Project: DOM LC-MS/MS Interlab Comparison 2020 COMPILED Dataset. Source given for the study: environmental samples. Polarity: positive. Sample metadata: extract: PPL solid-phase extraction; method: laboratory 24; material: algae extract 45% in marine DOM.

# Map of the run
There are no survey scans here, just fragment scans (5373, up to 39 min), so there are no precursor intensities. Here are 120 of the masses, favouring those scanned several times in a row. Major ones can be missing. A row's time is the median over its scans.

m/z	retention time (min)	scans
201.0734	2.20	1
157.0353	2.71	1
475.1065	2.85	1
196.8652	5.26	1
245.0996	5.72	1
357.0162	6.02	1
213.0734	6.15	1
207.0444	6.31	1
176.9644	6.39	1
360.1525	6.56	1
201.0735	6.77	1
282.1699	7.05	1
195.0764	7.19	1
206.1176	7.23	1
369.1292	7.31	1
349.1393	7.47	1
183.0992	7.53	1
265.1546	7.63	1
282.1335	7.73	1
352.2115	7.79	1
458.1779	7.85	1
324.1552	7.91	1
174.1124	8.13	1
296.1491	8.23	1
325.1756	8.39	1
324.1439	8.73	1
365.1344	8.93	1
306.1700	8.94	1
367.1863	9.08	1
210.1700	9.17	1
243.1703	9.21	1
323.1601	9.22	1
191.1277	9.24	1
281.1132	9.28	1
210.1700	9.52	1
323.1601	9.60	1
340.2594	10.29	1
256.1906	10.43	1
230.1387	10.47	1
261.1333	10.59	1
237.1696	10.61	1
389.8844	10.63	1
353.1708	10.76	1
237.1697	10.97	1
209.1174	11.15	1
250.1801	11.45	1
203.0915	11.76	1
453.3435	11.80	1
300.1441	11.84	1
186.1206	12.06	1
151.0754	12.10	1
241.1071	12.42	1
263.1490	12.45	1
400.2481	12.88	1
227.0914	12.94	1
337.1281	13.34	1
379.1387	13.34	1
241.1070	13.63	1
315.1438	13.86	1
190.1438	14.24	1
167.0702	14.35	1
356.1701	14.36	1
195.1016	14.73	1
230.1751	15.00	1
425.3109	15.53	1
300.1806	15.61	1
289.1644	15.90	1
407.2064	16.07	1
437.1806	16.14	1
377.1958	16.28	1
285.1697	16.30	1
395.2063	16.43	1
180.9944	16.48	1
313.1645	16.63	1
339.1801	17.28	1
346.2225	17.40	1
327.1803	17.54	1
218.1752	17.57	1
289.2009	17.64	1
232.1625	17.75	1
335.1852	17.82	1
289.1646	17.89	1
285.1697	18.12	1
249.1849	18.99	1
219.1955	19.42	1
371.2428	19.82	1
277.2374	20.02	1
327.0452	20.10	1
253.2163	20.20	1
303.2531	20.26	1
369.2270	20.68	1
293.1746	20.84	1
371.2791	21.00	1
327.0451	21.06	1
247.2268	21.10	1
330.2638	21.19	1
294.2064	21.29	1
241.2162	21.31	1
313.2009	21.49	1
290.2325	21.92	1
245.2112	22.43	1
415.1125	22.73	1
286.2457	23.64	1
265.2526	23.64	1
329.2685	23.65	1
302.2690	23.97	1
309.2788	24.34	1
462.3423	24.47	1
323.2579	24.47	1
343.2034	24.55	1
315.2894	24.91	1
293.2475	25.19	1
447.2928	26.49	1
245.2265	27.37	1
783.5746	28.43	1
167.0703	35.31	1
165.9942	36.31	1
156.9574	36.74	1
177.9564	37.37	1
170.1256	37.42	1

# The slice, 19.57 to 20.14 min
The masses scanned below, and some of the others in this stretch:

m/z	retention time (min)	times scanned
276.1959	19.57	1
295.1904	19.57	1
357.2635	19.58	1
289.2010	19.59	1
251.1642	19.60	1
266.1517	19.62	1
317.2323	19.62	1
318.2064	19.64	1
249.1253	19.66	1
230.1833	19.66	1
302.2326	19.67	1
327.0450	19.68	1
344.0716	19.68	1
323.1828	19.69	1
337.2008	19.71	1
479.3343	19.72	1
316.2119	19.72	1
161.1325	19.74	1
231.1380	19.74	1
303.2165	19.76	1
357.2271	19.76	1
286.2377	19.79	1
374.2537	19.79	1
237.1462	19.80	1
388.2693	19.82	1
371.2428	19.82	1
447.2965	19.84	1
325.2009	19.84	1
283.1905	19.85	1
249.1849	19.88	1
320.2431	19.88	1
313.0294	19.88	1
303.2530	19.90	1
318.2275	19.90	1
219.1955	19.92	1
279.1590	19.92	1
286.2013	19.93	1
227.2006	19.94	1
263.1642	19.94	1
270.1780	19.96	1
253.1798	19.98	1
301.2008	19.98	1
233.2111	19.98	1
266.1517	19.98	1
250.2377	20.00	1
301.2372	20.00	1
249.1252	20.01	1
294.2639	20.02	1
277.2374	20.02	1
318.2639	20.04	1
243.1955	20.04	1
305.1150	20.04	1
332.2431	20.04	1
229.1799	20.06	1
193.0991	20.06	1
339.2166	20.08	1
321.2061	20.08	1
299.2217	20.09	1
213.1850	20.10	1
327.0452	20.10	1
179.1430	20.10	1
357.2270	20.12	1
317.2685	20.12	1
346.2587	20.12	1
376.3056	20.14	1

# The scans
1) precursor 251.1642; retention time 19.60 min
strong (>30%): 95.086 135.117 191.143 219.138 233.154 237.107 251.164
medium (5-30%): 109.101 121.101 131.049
Likely formula C15H22O3 ([M+H]+, ion C15H23O3+).
Annotated peaks:
  95.086 C7H11+
  109.101 C8H13+
  121.101 C9H13+
  131.049 C9H7O+
  135.117 C10H15+
  191.143 C13H19O+ loss of C2H4O2
  219.138 C14H19O2+ loss of CH4O
  233.154 C15H21O2+ loss of H2O
  251.164 C15H23O3+ precursor

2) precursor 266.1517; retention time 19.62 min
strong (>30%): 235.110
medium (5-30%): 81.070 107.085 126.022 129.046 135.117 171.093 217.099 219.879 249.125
Ion formula probably C12H25ClNO3+. Another ion of the same compound would help confirm this.
Annotated peaks:
  81.070 C6H9+
  107.085 C8H11+
  129.046 C7H10Cl+
  135.117 C10H15+
  171.093 C10H16Cl+
  217.099 C11H18ClO2+
  235.110 C11H20ClO3+ loss of CH5N
  249.125 C12H22ClO3+ loss of NH3

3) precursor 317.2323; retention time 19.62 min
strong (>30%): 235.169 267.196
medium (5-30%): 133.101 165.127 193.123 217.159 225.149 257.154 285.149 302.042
Likely formula C17H32O5 ([M+H]+, ion C17H33O5+).
Annotated peaks:
  133.101 C10H13+
  165.127 C11H17O+
  217.159 C15H21O+
  235.169 C15H23O2+
  267.196 C16H27O3+

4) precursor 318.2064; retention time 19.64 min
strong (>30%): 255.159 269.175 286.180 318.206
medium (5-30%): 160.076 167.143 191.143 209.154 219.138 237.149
Ion formula probably C19H28NO3+.

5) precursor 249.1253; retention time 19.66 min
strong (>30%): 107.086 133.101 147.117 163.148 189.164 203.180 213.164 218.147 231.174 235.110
Ion formula C13H22KO2+; adduct and structure open. Another ion of the same compound would help confirm this.

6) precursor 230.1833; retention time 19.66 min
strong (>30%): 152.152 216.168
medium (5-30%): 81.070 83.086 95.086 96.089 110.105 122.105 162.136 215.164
Ion formula C13H25O3+; adduct and structure open. What was isolated is the M+1 isotope of that ion.

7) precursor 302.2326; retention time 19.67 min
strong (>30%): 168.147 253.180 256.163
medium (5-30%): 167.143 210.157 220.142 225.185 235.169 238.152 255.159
Ion formula C16H32NO4+; adduct and structure open. This scan alone may not settle the call. Much of the strong signal is not assigned to this ion.

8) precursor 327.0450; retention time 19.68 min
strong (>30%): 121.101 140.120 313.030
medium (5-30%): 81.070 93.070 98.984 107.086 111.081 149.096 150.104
Formula candidates: C15H16ClO4S+ 0.14. Low-mass fragments fit 121.101 C9H13+, 111.081 C7H11O+, 107.086 C8H11+, 93.070 C7H9+, 81.070 C6H9+.

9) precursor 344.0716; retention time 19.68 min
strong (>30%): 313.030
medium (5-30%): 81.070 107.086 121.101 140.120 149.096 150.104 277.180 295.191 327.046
Formula candidates: C15H19ClNO4S+ 0.22. Mass differences fit NH3 to 327.046, CH5N to 313.030. Low-mass fragments fit 121.101 C9H13+, 107.086 C8H11+, 81.070 C6H9+.

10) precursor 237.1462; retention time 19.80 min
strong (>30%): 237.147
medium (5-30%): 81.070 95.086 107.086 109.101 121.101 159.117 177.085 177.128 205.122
Likely formula C12H22O3 ([M+Na]+, ion C12H22NaO3+). Another ion of the same compound would help confirm this.
Annotated peaks:
  81.070 C6H9+
  95.086 C7H11+
  107.086 C8H11+
  109.101 C8H13+
  121.101 C9H13+
  159.117 C12H15+
  177.128 C12H17O+
  237.147 C12H22NaO3+ precursor

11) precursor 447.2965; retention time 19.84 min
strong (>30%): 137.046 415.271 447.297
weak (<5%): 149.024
Formula candidates: C24H39N4O4+ 0.45. Mass differences fit CH4O to 415.271. Low-mass fragments fit 137.046 C5H5N4O+.

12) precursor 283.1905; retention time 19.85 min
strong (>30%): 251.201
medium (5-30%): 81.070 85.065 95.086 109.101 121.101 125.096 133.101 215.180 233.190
Ion formula C16H27O4+; adduct and structure open.
Annotated peaks:
  81.070 C6H9+
  85.065 C5H9O+
  95.086 C7H11+
  109.101 C8H13+
  121.101 C9H13+
  125.096 C8H13O+
  133.101 C10H13+

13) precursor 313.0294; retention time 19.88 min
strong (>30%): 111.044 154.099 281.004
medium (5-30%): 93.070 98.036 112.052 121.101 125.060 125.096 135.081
Formula candidates: C11H14BrN4O2+ 0.36. Mass differences fit CH4O to 281.004. Low-mass fragments fit 111.044 C6H7O2+, 93.070 C7H9+.

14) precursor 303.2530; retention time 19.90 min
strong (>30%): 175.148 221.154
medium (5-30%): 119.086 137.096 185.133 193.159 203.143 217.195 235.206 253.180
Likely formula C17H34O4 ([M+H]+, ion C17H35O4+). Much of the strong signal is not assigned to this ion.

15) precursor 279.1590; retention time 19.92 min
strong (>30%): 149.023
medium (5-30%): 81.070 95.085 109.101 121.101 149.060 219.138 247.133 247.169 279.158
Likely formula C16H22O4 ([M+H]+, ion C16H23O4+). Class: Benzene and substituted derivatives.
Annotated peaks:
  81.070 C6H9+
  95.085 C7H11+
  109.101 C8H13+
  121.101 C9H13+
  149.023 C8H5O3+
  149.060 C9H9O2+
  219.138 C14H19O2+ loss of C2H4O2
  247.133 C15H19O3+ loss of CH4O
  279.158 C16H23O4+ precursor

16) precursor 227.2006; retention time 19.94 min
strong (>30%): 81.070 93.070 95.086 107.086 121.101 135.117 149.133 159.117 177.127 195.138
A weak lead: FA 13:1 methyl ester, C14H26O2, [M+H]+.
Annotated peaks:
  81.070 C6H9+
  93.070 C7H9+
  95.086 C7H11+
  107.086 C8H11+
  121.101 C9H13+
  149.133 C11H17+

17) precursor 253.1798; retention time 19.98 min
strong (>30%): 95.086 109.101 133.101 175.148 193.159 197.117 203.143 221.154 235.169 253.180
Level 3: related to the [M+H]+ ion of Methyl jasmonate, CCC=CCC1C(=O)CCC1CC(=O)OC, with +C2H4 (+28.0313 Da). That gives C15H24O3 ([M+H]+). The link is tentative.
Annotated peaks:
  95.086 C7H11+
  109.101 C8H13+
  133.101 C10H13+
  175.148 C13H19+ loss of C2H6O3
  193.159 C13H21O+ loss of C2H4O2
  197.117 C11H17O3+ loss of C4H8
  203.143 C14H19O+
  221.154 C14H21O2+ loss of CH4O
  235.169 C15H23O2+ loss of H2O
  253.180 C15H25O3+ precursor

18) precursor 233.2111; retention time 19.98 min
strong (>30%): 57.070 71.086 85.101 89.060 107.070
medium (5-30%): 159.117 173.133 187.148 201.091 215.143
Likely formula C13H28O3 ([M+H]+, ion C13H29O3+).
Annotated peaks:
  57.070 C4H9+
  71.086 C5H11+
  85.101 C6H13+
  107.070 C4H11O3+
Chance of each structure for C13H28O3 [M+H]+:
  2-(2-nonoxyethoxy)ethanol, CCCCCCCCCOCCOCCO, p=33%
  2-[2-(7-methyloctoxy)ethoxy]ethanol, CC(C)CCCCCCOCCOCCO, p=3%
  none of these, p=64%

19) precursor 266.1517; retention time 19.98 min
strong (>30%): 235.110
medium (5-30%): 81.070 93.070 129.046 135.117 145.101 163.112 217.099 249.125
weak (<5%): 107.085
Ion formula probably C12H25ClNO3+. Another ion of the same compound would help confirm this.
Annotated peaks:
  81.070 C6H9+
  93.070 C7H9+
  107.085 C8H11+
  129.046 C7H10Cl+
  135.117 C10H15+
  145.101 C11H13+
  217.099 C11H18ClO2+
  235.110 C11H20ClO3+ loss of CH5N
  249.125 C12H22ClO3+ loss of NH3

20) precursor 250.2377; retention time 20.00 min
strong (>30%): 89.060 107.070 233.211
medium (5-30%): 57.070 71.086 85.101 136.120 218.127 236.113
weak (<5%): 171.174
Appears at about the same time as scan 18, and together they fit one molecule, C13H28O3, as [M+H]+ there and [M+NH4]+ here. So this ion is probably C13H32NO3+.
Annotated peaks:
  57.070 C4H9+
  71.086 C5H11+
  85.101 C6H13+
  107.070 C4H11O3+
  171.174 C11H23O+
  233.211 C13H29O3+ loss of NH3
Chance of each structure for C13H28O3 [M+NH4]+:
  2-(2-nonoxyethoxy)ethanol, CCCCCCCCCOCCOCCO, p=41%
  2-[2-(7-methyloctoxy)ethoxy]ethanol, CC(C)CCCCCCOCCOCCO, p=9%
  2-[2-(6-methyloctoxy)ethoxy]ethanol, CCC(C)CCCCCOCCOCCO, p=4%
  none of these, p=46%

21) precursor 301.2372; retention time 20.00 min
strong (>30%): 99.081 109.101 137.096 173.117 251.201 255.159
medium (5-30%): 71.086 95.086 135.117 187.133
Likely formula C17H32O4 ([M+H]+, ion C17H33O4+).
Annotated peaks:
  71.086 C5H11+
  95.086 C7H11+
  99.081 C6H11O+
  109.101 C8H13+
  135.117 C10H15+
  137.096 C9H13O+
  173.117 C9H17O3+
  187.133 C10H19O3+
  251.201 C16H27O2+

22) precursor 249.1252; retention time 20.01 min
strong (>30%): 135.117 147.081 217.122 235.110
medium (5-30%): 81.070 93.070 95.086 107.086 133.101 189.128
Likely formula C12H21ClO3 ([M+H]+, ion C12H22ClO3+).
Annotated peaks:
  81.070 C6H9+
  93.070 C7H9+
  95.086 C7H11+
  107.086 C8H11+
  133.101 C10H13+
  135.117 C10H15+
  235.110 C11H20ClO3+ loss of CH2

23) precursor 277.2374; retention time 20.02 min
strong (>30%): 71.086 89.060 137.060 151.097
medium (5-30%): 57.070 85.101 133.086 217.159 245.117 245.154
Tentatively 2-[2-(2-nonoxyethoxy)ethoxy]ethanol, CCCCCCCCCOCCOCCOCCO or a related isomer (C15H32O4, [M+H]+).
Annotated peaks:
  57.070 C4H9+
  71.086 C5H11+
  85.101 C6H13+
  151.097 C6H15O4+
Chance of each structure for C15H32O4 [M+H]+:
  2-[2-(2-nonoxyethoxy)ethoxy]ethanol, CCCCCCCCCOCCOCCOCCO, p=25%
  none of these, p=75%

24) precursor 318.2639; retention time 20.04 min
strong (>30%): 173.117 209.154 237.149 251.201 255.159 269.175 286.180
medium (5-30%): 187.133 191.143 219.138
Ion formula C17H36NO4+; adduct and structure open. Another ion of the same compound would help confirm this.

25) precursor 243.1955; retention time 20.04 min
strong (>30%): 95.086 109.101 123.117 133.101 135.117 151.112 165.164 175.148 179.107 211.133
Likely formula C14H26O3 ([M+H]+, ion C14H27O3+).
Annotated peaks:
  95.086 C7H11+
  109.101 C8H13+
  123.117 C9H15+
  133.101 C10H13+
  165.164 C12H21+ loss of C2H6O3
  175.148 C13H19+

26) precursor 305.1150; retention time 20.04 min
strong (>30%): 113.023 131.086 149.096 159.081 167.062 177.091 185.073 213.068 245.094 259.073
Likely formula C14H21ClO5 ([M+H]+, ion C14H22ClO5+).
Annotated peaks:
  113.023 C5H5O3+
  131.086 C10H11+
  149.096 C10H13O+
  159.081 C11H11O+
  167.062 C10H12Cl+
  177.091 C11H13O2+
  185.073 C10H14ClO+
  213.068 C11H14ClO2+ loss of C3H8O3
  245.094 C12H18ClO3+ loss of C2H4O2
  259.073 C12H16ClO4+ loss of C2H6O

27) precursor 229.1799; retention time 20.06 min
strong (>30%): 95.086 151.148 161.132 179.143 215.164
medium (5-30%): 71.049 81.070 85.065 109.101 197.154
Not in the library, but it fragments like FA 12:1;O offset by +14.0157 = +CH2. That gives C13H24O3 ([M+H]+). Treat the relationship as a lead only.
Annotated peaks:
  71.049 C4H7O+
  81.070 C6H9+
  85.065 C5H9O+
  95.086 C7H11+
  109.101 C8H13+
  151.148 C11H19+ loss of C2H6O3
  161.132 C12H17+
  179.143 C12H19O+
  197.154 C12H21O2+ loss of CH4O

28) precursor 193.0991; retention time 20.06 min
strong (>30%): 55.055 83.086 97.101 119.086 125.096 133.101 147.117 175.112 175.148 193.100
Formula candidates: C10H18KO+ 0.09. Low-mass fragments fit 125.096 C8H13O+, 119.086 C9H11+, 97.101 C7H13+, 83.086 C6H11+, 55.055 C4H7+.

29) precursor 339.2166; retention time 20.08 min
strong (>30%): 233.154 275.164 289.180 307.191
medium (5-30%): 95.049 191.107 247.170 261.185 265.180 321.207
Ion formula C19H31O5+; adduct and structure open.
Annotated peaks:
  95.049 C6H7O+
  191.107 C12H15O2+
  233.154 C15H21O2+
  247.170 C16H23O2+ loss of C3H8O3
  261.185 C17H25O2+ loss of C2H6O3
  265.180 C16H25O3+ loss of C3H6O2
  275.164 C17H23O3+
  289.180 C18H25O3+
  307.191 C18H27O4+ loss of CH4O
  321.207 C19H29O4+ loss of H2O

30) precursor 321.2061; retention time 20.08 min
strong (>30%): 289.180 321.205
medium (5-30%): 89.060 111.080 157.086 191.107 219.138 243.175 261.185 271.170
Ion formula C19H29O4+; adduct and structure open.
Annotated peaks:
  111.080 C7H11O+
  157.086 C8H13O3+
  191.107 C12H15O2+
  219.138 C14H19O2+
  243.175 C17H23O+ loss of C2H6O3
  261.185 C17H25O2+ loss of C2H4O2
  271.170 C18H23O2+
  289.180 C18H25O3+ loss of CH4O
  321.205 C19H29O4+ precursor

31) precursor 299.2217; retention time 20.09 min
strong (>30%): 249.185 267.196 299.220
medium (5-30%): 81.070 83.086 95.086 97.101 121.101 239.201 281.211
Ion formula C17H31O4+; adduct and structure open.
Annotated peaks:
  81.070 C6H9+
  83.086 C6H11+
  95.086 C7H11+
  97.101 C7H13+
  121.101 C9H13+
  239.201 C15H27O2+ loss of C2H4O2
  249.185 C16H25O2+
  267.196 C16H27O3+ loss of CH4O
  281.211 C17H29O3+ loss of H2O
  299.220 C17H31O4+ precursor

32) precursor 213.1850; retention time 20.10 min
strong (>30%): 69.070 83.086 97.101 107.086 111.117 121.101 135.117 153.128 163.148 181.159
Likely formula C13H24O2 ([M+H]+, ion C13H25O2+).
Annotated peaks:
  69.070 C5H9+
  83.086 C6H11+
  97.101 C7H13+
  107.086 C8H11+
  111.117 C8H15+
  135.117 C10H15+
  153.128 C10H17O+ loss of C3H8O
  163.148 C12H19+
  181.159 C12H21O+ loss of CH4O

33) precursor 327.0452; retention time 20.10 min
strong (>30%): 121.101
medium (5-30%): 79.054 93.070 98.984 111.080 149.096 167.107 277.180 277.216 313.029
Formula candidates: C15H16ClO4S+ 0.21; C12H16BrN4O2+ 0.09. Low-mass fragments fit 121.101 C9H13+, 111.080 C7H11O+, 93.070 C7H9+, 79.054 C6H7+.

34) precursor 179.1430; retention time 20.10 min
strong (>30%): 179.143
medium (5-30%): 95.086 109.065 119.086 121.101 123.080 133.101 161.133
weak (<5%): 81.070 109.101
Ion formula C12H19O+; adduct and structure open.
Annotated peaks:
  81.070 C6H9+ loss of C6H10O
  95.086 C7H11+ loss of C5H8O
  109.065 C7H9O+ loss of C5H10
  109.101 C8H13+ loss of C4H6O
  119.086 C9H11+ loss of C3H8O
  121.101 C9H13+ loss of C3H6O
  123.080 C8H11O+ loss of C4H8
  133.101 C10H13+ loss of C2H6O
  161.133 C12H17+ loss of H2O
  179.143 C12H19O+ precursor

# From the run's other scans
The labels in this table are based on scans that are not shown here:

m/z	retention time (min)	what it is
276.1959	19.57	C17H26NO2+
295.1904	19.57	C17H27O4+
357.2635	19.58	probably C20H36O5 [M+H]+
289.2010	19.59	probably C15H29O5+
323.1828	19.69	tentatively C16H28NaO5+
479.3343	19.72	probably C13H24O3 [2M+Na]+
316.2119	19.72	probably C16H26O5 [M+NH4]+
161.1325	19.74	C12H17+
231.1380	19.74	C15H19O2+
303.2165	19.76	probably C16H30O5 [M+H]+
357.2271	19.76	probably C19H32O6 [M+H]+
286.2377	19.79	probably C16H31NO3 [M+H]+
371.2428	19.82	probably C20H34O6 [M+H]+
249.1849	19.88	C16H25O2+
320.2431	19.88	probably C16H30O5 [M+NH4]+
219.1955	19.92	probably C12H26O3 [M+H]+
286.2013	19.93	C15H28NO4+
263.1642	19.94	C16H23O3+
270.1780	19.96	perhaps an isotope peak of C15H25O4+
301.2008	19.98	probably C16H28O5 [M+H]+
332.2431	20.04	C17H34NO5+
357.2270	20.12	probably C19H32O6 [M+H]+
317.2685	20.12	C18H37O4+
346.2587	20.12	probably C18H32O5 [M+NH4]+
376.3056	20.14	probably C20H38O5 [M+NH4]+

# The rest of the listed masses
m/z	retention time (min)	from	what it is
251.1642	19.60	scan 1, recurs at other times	probably C15H22O3 [M+H]+ (perhaps background, or a peak's tail)
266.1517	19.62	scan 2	tentatively C12H25ClNO3+
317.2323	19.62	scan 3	probably C17H32O5 [M+H]+
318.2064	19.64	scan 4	tentatively C19H28NO3+
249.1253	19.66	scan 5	probably C13H22KO2+
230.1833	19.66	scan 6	perhaps an isotope peak of C13H25O3+
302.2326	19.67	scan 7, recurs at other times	probably C16H32NO4+ (the spectrum may be mixed) (perhaps background, or a peak's tail)
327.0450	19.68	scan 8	not assigned
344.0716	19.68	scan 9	not assigned
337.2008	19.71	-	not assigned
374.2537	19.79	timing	probably [M+NH4]+ of the molecule that gives 357.2271 (C19H32O6)
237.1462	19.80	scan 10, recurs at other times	probably C12H22O3 [M+Na]+ (perhaps background, or a peak's tail)
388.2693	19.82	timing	probably [M+NH4]+ of the molecule that gives 371.2428 (C20H34O6)
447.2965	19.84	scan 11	not assigned
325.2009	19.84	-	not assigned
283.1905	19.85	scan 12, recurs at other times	C16H27O4+ (perhaps background, or a peak's tail)
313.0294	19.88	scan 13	not assigned
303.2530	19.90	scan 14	probably C17H34O4 [M+H]+ (the spectrum may be mixed)
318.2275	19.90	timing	probably [M+NH4]+ of the molecule that gives 301.2008 (C16H28O5)
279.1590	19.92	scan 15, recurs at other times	probably C16H22O4 [M+H]+ (perhaps background, or a peak's tail)
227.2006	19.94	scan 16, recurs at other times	tentatively FA 13:1 methyl ester, C14H26O2 [M+H]+ (perhaps background, or a peak's tail)
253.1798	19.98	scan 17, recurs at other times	probably C15H24O3 [M+H]+ (perhaps background, or a peak's tail)
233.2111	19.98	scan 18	probably C13H28O3 [M+H]+
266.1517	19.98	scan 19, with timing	probably [M+NH4]+ of the molecule that gives 249.1252 (C12H21ClO3)
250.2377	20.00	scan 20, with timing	probably [M+NH4]+ of the molecule that gives 233.2111 (C13H28O3)
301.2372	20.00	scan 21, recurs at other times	probably C17H32O4 [M+H]+ (perhaps background, or a peak's tail)
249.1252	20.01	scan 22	probably C12H21ClO3 [M+H]+
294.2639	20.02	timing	probably [M+NH4]+ of the molecule that gives 277.2374 (tentatively 2-[2-(2-nonoxyethoxy)ethoxy]ethanol or an isomer), usually a lab contaminant
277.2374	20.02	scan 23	tentatively 2-[2-(2-nonoxyethoxy)ethoxy]ethanol or an isomer, C15H32O4 [M+H]+, usually a lab contaminant
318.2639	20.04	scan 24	probably C17H36NO4+
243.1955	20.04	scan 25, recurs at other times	probably C14H26O3 [M+H]+ (perhaps background, or a peak's tail)
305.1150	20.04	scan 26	probably C14H21ClO5 [M+H]+
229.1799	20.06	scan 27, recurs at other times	probably C13H24O3 [M+H]+ (perhaps background, or a peak's tail)
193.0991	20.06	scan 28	not assigned
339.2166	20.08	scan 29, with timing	probably [M+H-H2O]+ of the molecule that gives 357.2270 (C19H32O6)
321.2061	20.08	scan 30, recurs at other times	C19H29O4+ (perhaps background, or a peak's tail)
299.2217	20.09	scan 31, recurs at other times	C17H31O4+ (perhaps background, or a peak's tail)
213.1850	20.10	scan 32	probably C13H24O2 [M+H]+
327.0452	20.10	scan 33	not assigned
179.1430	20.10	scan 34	C12H19O+

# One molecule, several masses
- At 19.76 min, 2 masses probably come from one molecule, C19H32O6: 357.2271 [M+H]+ and 374.2537 [M+NH4]+.
- At 19.82 min, 2 masses probably come from one molecule, C20H34O6: 371.2428 [M+H]+ and 388.2693 [M+NH4]+.
- At 19.98 min, 2 masses probably come from one molecule, C16H28O5: 301.2008 [M+H]+ and 318.2275 [M+NH4]+.
- At 19.98 min, 2 masses probably come from one molecule, C13H28O3: 233.2111 [M+H]+ and 250.2377 [M+NH4]+.
- At 20.01 min, 2 masses probably come from one molecule, C12H21ClO3: 249.1252 [M+H]+ and 266.1517 [M+NH4]+.
- At 20.02 min, 2 masses probably come from one molecule, tentatively 2-[2-(2-nonoxyethoxy)ethoxy]ethanol or an isomer (C15H32O4), usually a lab contaminant: 277.2374 [M+H]+ and 294.2639 [M+NH4]+.
- At 20.12 min, 2 masses probably come from one molecule, C19H32O6: 357.2270 [M+H]+ and 339.2166 [M+H-H2O]+.